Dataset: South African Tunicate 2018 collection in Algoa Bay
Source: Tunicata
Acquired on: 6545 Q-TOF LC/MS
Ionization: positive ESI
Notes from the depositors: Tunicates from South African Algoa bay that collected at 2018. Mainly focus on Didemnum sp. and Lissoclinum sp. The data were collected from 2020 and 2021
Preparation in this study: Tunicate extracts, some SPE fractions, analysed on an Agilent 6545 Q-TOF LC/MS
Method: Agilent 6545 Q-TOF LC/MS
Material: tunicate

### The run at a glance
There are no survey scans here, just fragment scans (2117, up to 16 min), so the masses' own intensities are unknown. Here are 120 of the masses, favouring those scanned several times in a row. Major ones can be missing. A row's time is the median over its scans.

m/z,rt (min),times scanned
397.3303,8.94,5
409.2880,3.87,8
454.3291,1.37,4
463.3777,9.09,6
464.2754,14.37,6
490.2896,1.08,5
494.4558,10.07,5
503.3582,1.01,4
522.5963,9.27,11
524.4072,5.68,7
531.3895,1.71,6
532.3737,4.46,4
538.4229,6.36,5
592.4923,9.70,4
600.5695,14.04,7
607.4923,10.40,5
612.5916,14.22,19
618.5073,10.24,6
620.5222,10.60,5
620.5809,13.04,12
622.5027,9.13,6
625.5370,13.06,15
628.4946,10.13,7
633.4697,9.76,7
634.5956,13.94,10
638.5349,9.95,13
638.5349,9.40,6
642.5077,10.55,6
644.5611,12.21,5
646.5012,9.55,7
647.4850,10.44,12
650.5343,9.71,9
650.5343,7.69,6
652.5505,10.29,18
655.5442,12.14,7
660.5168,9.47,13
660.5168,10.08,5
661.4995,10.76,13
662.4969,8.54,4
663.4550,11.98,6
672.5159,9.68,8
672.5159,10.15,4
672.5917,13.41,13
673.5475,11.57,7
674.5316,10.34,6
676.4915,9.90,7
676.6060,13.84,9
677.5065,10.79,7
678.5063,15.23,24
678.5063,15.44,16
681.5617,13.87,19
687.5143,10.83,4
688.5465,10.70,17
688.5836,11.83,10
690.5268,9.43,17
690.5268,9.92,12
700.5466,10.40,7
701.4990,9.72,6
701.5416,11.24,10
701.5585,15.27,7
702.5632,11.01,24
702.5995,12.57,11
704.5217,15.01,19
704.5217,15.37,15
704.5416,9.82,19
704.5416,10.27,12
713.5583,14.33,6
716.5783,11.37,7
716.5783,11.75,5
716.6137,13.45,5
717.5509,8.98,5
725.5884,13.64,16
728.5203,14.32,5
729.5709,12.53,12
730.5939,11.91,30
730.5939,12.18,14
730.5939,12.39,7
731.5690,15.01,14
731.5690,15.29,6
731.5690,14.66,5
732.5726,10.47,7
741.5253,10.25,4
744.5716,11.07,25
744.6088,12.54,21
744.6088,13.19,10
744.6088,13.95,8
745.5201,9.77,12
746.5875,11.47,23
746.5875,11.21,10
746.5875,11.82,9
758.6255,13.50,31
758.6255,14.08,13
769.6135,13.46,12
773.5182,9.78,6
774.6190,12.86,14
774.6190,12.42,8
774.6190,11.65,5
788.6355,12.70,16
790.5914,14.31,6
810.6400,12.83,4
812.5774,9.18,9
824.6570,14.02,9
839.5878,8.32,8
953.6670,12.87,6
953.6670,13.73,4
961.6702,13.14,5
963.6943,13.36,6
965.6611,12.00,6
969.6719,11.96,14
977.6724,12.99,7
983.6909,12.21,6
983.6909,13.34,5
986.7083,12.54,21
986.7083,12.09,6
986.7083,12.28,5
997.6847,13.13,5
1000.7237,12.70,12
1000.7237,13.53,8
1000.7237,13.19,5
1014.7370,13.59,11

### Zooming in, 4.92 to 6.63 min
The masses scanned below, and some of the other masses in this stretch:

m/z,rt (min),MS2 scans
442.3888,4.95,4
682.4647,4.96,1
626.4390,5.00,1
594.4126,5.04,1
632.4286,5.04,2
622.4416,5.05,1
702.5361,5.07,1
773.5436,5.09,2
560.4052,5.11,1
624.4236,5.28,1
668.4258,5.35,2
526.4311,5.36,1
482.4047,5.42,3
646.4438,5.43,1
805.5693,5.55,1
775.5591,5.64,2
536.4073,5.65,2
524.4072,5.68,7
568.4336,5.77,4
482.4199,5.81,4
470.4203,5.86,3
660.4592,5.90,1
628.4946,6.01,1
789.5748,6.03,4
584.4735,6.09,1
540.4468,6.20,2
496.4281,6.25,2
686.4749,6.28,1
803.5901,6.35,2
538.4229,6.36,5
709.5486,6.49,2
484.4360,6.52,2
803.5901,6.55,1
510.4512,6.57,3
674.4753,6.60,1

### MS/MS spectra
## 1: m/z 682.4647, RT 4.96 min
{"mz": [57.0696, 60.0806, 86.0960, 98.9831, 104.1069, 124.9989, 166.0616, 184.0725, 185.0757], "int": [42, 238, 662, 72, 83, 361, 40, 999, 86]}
Likely COCCCCCCCCCCCC(=O)OCC(COP(=O)([O-])OCC[N+](C)(C)C)OC(=O)CCCCCCCCCCCOC or a close isomer (C34H68NO10P, [M+H]+).
Annotated peaks:
  166.0616 = C5H13NO3P+
  124.9989 = C2H6O4P+
  104.1069 = C5H14NO+
  98.9831 = H4O4P+
  86.0960 = C5H12N+
  60.0806 = C3H10N+
  57.0696 = C4H9+

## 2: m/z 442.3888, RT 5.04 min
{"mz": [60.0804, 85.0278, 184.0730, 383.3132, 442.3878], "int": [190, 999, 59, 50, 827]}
acylcarnitine; CAR 19:0; C26H51NO4; [M+H]+.
Annotated peaks:
  442.3878 = C26H52NO4+ precursor
  383.3132 = C23H43O4+ (C3H9N lost)
  85.0278 = C4H5O2+
  60.0804 = C3H10N+

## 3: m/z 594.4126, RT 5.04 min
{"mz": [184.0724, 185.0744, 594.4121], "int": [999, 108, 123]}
Tentatively the lipid PC 22:0 (C30H60NO8P, [M+H]+).

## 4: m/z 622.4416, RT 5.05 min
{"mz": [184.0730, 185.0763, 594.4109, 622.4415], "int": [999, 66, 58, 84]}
Lipid: PC 24:0 (C32H64NO8P, [M+H]+).
Annotated peaks:
  622.4415 = C32H65NO8P+ precursor
  594.4109 = C30H61NO8P+ (C2H4 lost)

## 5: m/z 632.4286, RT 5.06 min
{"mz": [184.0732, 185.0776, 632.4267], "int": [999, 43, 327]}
Tentative composition C33H63NO8P+. This ion alone may not settle the call.

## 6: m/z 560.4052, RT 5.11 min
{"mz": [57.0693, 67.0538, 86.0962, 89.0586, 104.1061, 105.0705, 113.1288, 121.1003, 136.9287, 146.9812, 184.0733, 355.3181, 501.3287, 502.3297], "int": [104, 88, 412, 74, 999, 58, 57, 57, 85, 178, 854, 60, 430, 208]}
Tentatively the lipid LPC O-20:0 (C28H60NO6P, [M+Na]+).
Annotated peaks:
  501.3287 = C25H51NaO6P+ (C3H9N lost)
  355.3181 = C22H43O3+
  146.9812 = C2H5NaO4P+
  121.1003 = C9H13+
  104.1061 = C5H14NO+
  86.0962 = C5H12N+
  67.0538 = C5H7+
  57.0693 = C4H9+

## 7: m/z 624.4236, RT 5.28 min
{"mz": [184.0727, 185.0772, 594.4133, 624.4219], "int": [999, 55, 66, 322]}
Tentatively the lipid PC 23:0;O (C31H62NO9P, [M+H]+). This scan alone may not settle the call.
Annotated peaks:
  624.4219 = C31H63NO9P+ precursor
  594.4133 = C30H61NO8P+ (CH2O lost)

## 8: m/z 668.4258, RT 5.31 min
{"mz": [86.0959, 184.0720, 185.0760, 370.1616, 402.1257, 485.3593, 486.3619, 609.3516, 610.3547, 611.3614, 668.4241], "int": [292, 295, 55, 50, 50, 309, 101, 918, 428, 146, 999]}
Ion C34H64NNaO8P+, likely [M+Na]+ of C34H64NO8P; structure open.
Annotated peaks:
  668.4241 = C34H64NNaO8P+ precursor
  609.3516 = C31H55NaO8P+ (C3H9N lost)
  402.1257 = C15H26NNaO8P+
  370.1616 = C14H29NO8P+
  86.0959 = C5H12N+

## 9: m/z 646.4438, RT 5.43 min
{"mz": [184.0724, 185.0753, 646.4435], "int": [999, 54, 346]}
PC 26:2, C34H64NO8P, [M+H]+; phosphatidylcholine by its class-specific fragments.

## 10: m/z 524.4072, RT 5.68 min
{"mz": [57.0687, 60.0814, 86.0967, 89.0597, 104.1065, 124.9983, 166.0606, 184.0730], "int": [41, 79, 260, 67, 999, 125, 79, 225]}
Ion formula C27H59NO6P+; adduct and structure open. Likely class: Glycerophospholipids.
Annotated peaks:
  124.9983 = C2H6O4P+
  104.1065 = C5H14NO+
  86.0967 = C5H12N+
  60.0814 = C3H10N+
  57.0687 = C4H9+

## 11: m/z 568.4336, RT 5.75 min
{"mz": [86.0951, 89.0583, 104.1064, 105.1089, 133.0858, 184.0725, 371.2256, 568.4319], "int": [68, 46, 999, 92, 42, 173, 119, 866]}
Ion C29H63NO7P+, likely [M+H]+ of C29H62NO7P; structure open. Likely class: Glycerophospholipids.
Annotated peaks:
  568.4319 = C29H63NO7P+ precursor
  104.1064 = C5H14NO+
  86.0951 = C5H12N+
Chance of each structure for C29H62NO7P [M+H]+:
  CCCCCCCCCCCCCCCCCCC(COCC(O)COP(=O)([O-])OCC[N+](C)(C)C)OC (in silico) 14%
  CCCCCCCCCCCCCCCCCCCC(O)COCC(O)COP(=O)([O-])OCC[N+](C)(C)C (in silico) 3%
  not listed 83%

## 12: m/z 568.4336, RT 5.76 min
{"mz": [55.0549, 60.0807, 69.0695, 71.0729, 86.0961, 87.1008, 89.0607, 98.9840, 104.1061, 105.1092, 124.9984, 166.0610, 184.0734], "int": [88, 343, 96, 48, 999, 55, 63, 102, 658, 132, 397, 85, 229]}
Ion formula C29H63NO7P+; adduct and structure open. Likely class: Glycerophospholipids.
Annotated peaks:
  166.0610 = C5H13NO3P+
  124.9984 = C2H6O4P+
  104.1061 = C5H14NO+
  98.9840 = H4O4P+
  86.0961 = C5H12N+
  69.0695 = C5H9+
  60.0807 = C3H10N+
  55.0549 = C4H7+

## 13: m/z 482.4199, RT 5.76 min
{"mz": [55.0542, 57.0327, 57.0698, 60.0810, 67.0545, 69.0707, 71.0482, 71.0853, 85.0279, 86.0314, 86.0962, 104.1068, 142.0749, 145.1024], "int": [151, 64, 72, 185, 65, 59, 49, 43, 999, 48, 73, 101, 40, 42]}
Ion formula C29H56NO4+; adduct and structure open. Likely class: Fatty Acyls.
Annotated peaks:
  104.1068 = C5H14NO+
  86.0962 = C5H12N+
  85.0279 = C4H5O2+
  71.0853 = C5H11+
  71.0482 = C4H7O+
  67.0545 = C5H7+
  60.0810 = C3H10N+
  57.0698 = C4H9+
  57.0327 = C3H5O+
  55.0542 = C4H7+

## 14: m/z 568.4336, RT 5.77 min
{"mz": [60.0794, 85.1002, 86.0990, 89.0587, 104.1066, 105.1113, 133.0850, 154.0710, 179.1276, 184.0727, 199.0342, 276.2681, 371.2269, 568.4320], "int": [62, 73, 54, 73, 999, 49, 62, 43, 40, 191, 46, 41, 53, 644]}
Ion formula C29H63NO7P+; adduct and structure open. Likely class: Glycerophospholipids.
Annotated peaks:
  568.4320 = C29H63NO7P+ precursor
  276.2681 = C19H34N+
  179.1276 = C8H19O4+
  104.1066 = C5H14NO+
  85.1002 = C6H13+
Chance of each structure for C29H63NO7P [M]+:
  CCCCCCCCCCCCCCCCCCOCC(OC)C(COP(=O)(O)OCC[N+](C)(C)C)OC 20%
  not listed 80%

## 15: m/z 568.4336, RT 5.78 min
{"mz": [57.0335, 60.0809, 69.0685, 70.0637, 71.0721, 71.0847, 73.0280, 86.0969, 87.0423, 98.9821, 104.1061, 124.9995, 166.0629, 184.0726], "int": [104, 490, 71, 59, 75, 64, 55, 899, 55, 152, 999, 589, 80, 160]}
Ion formula C29H63NO7P+; adduct and structure open. Likely class: Glycerophospholipids.
Annotated peaks:
  166.0629 = C5H13NO3P+
  124.9995 = C2H6O4P+
  104.1061 = C5H14NO+
  86.0969 = C5H12N+
  73.0280 = C3H5O2+
  71.0847 = C5H11+
  60.0809 = C3H10N+
  57.0335 = C3H5O+

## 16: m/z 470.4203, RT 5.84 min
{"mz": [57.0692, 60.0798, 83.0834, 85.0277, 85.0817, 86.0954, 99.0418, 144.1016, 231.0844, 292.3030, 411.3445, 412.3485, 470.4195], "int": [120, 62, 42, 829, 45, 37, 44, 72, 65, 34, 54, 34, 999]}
acylcarnitine; CAR 21:0; C28H55NO4; [M+H]+.
Annotated peaks:
  470.4195 = C28H56NO4+ precursor
  411.3445 = C25H47O4+ (C3H9N lost)
  144.1016 = C7H14NO2+
  86.0954 = C5H12N+
  85.0277 = C4H5O2+
  60.0798 = C3H10N+
  57.0692 = C4H9+

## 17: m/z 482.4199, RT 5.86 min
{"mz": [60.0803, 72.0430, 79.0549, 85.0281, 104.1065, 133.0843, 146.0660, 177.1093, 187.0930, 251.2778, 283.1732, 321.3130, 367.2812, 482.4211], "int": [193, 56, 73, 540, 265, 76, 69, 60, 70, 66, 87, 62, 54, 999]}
Ion formula C29H56NO4+; adduct and structure open. Likely class: Fatty Acyls. This scan alone may not settle the call.
Annotated peaks:
  482.4211 = C29H56NO4+ precursor
  367.2812 = C22H39O4+
  321.3130 = C22H41O+
  104.1065 = C5H14NO+
  85.0281 = C4H5O2+
  60.0803 = C3H10N+

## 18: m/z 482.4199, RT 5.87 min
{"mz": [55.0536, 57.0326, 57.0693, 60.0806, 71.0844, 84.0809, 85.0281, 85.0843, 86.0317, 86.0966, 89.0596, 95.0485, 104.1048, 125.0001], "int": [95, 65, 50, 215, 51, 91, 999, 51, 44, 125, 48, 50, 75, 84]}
Ion formula C29H56NO4+; adduct and structure open.
Annotated peaks:
  95.0485 = C6H7O+
  86.0966 = C5H12N+
  85.0281 = C4H5O2+
  84.0809 = C5H10N+
  71.0844 = C5H11+
  60.0806 = C3H10N+
  57.0693 = C4H9+
  57.0326 = C3H5O+
  55.0536 = C4H7+

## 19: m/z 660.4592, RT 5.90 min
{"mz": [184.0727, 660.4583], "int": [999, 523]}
Ion formula C35H67NO8P+; adduct and structure open. Likely class: Glycerophospholipids.

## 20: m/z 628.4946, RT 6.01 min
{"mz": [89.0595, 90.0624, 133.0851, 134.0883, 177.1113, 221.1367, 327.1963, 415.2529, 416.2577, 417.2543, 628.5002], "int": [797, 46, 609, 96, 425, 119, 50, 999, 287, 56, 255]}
Ion C32H70NO10+, likely [M+NH4]+ of C32H66O10; structure open. Likely class: Organooxygen compounds.
Annotated peaks:
  628.5002 = C32H70NO10+ precursor
  415.2529 = C18H39O10+
  221.1367 = C10H21O5+
  177.1113 = C8H17O4+
  133.0851 = C6H13O3+
  89.0595 = C4H9O2+
Chance of each structure for C32H66O10 [M+NH4]+:
  CCCCCCCCCCCCCCOCCOCCOCCOCCOCCOCCOCCOCCOCCO 29%
  CCCCCCCCCCCCC(C)OCCOCCOCCOCCOCCOCCOCCOCCOCCO (in silico) 4%
  not listed 67%

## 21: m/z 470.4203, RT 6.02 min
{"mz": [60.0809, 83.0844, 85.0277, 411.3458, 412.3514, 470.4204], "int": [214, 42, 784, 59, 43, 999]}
Fragments are those of a acylcarnitine. Mass fits CAR 21:0, C28H55NO4, as [M+H]+.
Annotated peaks:
  470.4204 = C28H56NO4+ precursor
  411.3458 = C25H47O4+ (C3H9N lost)
  85.0277 = C4H5O2+
  83.0844 = C6H11+
  60.0809 = C3H10N+

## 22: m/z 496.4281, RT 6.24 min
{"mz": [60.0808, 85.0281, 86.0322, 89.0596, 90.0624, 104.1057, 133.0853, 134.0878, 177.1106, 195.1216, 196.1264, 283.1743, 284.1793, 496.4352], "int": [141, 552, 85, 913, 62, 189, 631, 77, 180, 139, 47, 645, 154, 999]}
Fragments with one fitting formula: 133.0853 C6H13O3+, 104.1057 C5H14NO+, 89.0596 C4H9O2+, 85.0281 C4H5O2+, 60.0808 C3H10N+.

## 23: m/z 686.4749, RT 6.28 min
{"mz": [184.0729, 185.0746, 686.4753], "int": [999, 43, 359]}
Formula only (level 4): ion C37H69NO8P+; adduct uncertain.

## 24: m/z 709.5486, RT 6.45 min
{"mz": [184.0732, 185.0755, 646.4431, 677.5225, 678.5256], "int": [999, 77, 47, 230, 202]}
Lipid PC 29:0 (C37H74NO8P, [M+NH4]+); chains and positions are not fixed.
Annotated peaks:
  677.5225 = C36H74N2O7P+ (CH4O lost)

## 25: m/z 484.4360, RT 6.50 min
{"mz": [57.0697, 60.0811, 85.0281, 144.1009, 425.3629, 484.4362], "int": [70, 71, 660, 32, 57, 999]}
Level 3: CAR 22:0 | C29H57NO4 | [M+H]+.
Annotated peaks:
  484.4362 = C29H58NO4+ precursor
  425.3629 = C26H49O4+ (C3H9N lost)
  144.1009 = C7H14NO2+
  85.0281 = C4H5O2+
  60.0811 = C3H10N+
  57.0697 = C4H9+

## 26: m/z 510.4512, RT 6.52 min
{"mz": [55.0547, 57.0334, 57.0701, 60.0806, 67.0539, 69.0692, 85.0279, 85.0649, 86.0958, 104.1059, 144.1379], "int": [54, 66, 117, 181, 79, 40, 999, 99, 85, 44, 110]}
Ion formula C31H60NO4+; adduct and structure open.
Annotated peaks:
  144.1379 = C8H18NO+
  104.1059 = C5H14NO+
  86.0958 = C5H12N+
  85.0649 = C5H9O+
  85.0279 = C4H5O2+
  69.0692 = C5H9+
  67.0539 = C5H7+
  60.0806 = C3H10N+
  57.0701 = C4H9+
  57.0334 = C3H5O+
  55.0547 = C4H7+

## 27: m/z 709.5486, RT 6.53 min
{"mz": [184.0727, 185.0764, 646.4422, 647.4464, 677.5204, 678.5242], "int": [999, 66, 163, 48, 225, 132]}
Lipid PC 29:0 (C37H74NO8P, [M+NH4]+); chains and positions are not fixed.
Annotated peaks:
  677.5204 = C36H74N2O7P+ (CH4O lost)

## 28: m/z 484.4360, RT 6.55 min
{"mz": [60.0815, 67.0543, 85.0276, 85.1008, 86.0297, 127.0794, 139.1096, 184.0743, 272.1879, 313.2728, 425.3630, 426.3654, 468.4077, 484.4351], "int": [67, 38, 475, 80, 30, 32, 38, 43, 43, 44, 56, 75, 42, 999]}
Level 3: CAR 22:0 | C29H57NO4 | [M+H]+.
Annotated peaks:
  484.4351 = C29H58NO4+ precursor
  313.2728 = C19H37O3+
  85.1008 = C6H13+
  85.0276 = C4H5O2+
  67.0543 = C5H7+

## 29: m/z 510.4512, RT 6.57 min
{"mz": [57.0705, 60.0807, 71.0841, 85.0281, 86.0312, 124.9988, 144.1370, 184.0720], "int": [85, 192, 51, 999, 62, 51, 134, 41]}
Ion formula C31H60NO4+; adduct and structure open.
Annotated peaks:
  144.1370 = C8H18NO+
  85.0281 = C4H5O2+
  60.0807 = C3H10N+
  57.0705 = C4H9+

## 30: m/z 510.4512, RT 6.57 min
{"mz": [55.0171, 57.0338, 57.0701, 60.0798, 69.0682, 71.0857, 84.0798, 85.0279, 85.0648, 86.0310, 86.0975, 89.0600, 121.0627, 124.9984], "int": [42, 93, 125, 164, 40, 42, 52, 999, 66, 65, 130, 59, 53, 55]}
Ion formula C31H60NO4+; adduct and structure open. Likely class: Fatty Acyls.
Annotated peaks:
  85.0648 = C5H9O+
  85.0279 = C4H5O2+
  84.0798 = C5H10N+
  71.0857 = C5H11+
  60.0798 = C3H10N+
  57.0701 = C4H9+
  57.0338 = C3H5O+
  55.0171 = C3H3O+

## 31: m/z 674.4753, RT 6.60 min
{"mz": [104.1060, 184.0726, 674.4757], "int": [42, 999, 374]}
phosphatidylcholine; PC 28:2; C36H68NO8P; [M+H]+. Only the total of carbons and double bonds is known.
Annotated peaks:
  674.4757 = C36H69NO8P+ precursor
  104.1060 = C5H14NO+

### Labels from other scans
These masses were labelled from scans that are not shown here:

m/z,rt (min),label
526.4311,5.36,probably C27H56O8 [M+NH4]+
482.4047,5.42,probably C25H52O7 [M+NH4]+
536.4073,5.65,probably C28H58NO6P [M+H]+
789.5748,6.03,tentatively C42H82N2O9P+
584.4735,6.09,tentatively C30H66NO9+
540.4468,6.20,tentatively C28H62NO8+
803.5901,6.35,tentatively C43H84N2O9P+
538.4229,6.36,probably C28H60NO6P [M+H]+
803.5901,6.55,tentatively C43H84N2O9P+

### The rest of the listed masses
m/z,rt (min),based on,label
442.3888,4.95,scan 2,"CAR 19:0, C26H51NO4 [M+H]+"
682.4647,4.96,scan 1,"likely COCCCCCCCCCCCC(=O)OCC(COP(=O)([O-])OCC[N+](C)(C)C)OC(=O)CCCCCCCCCCCOC or an isomer, C34H68NO10P [M+H]+"
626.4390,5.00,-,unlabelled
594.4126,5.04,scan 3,"tentatively PC 22:0, C30H60NO8P [M+H]+"
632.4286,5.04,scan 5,tentatively C33H63NO8P+
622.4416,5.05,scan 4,"PC 24:0, C32H64NO8P [M+H]+"
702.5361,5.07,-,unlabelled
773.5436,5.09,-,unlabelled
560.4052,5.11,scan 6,"tentatively LPC O-20:0, C28H60NO6P [M+Na]+"
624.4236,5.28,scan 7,"tentatively PC 23:0;O, C31H62NO9P [M+H]+"
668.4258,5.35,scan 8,probably C34H64NO8P [M+Na]+
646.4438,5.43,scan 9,"PC 26:2, C34H64NO8P [M+H]+"
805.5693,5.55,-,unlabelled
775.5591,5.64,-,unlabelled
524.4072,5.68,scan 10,C27H59NO6P+
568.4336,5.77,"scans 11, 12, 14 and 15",probably C29H62NO7P [M+H]+
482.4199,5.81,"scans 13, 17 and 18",C29H56NO4+
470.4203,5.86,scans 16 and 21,"CAR 21:0, C28H55NO4 [M+H]+"
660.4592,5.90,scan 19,C35H67NO8P+
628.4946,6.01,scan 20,probably C32H66O10 [M+NH4]+
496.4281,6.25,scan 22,unlabelled
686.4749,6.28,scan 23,C37H69NO8P+
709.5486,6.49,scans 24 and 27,"PC 29:0, C37H74NO8P [M+NH4]+"
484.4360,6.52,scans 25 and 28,"CAR 22:0, C29H57NO4 [M+H]+"
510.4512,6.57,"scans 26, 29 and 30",C31H60NO4+
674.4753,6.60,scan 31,"PC 28:2, C36H68NO8P [M+H]+"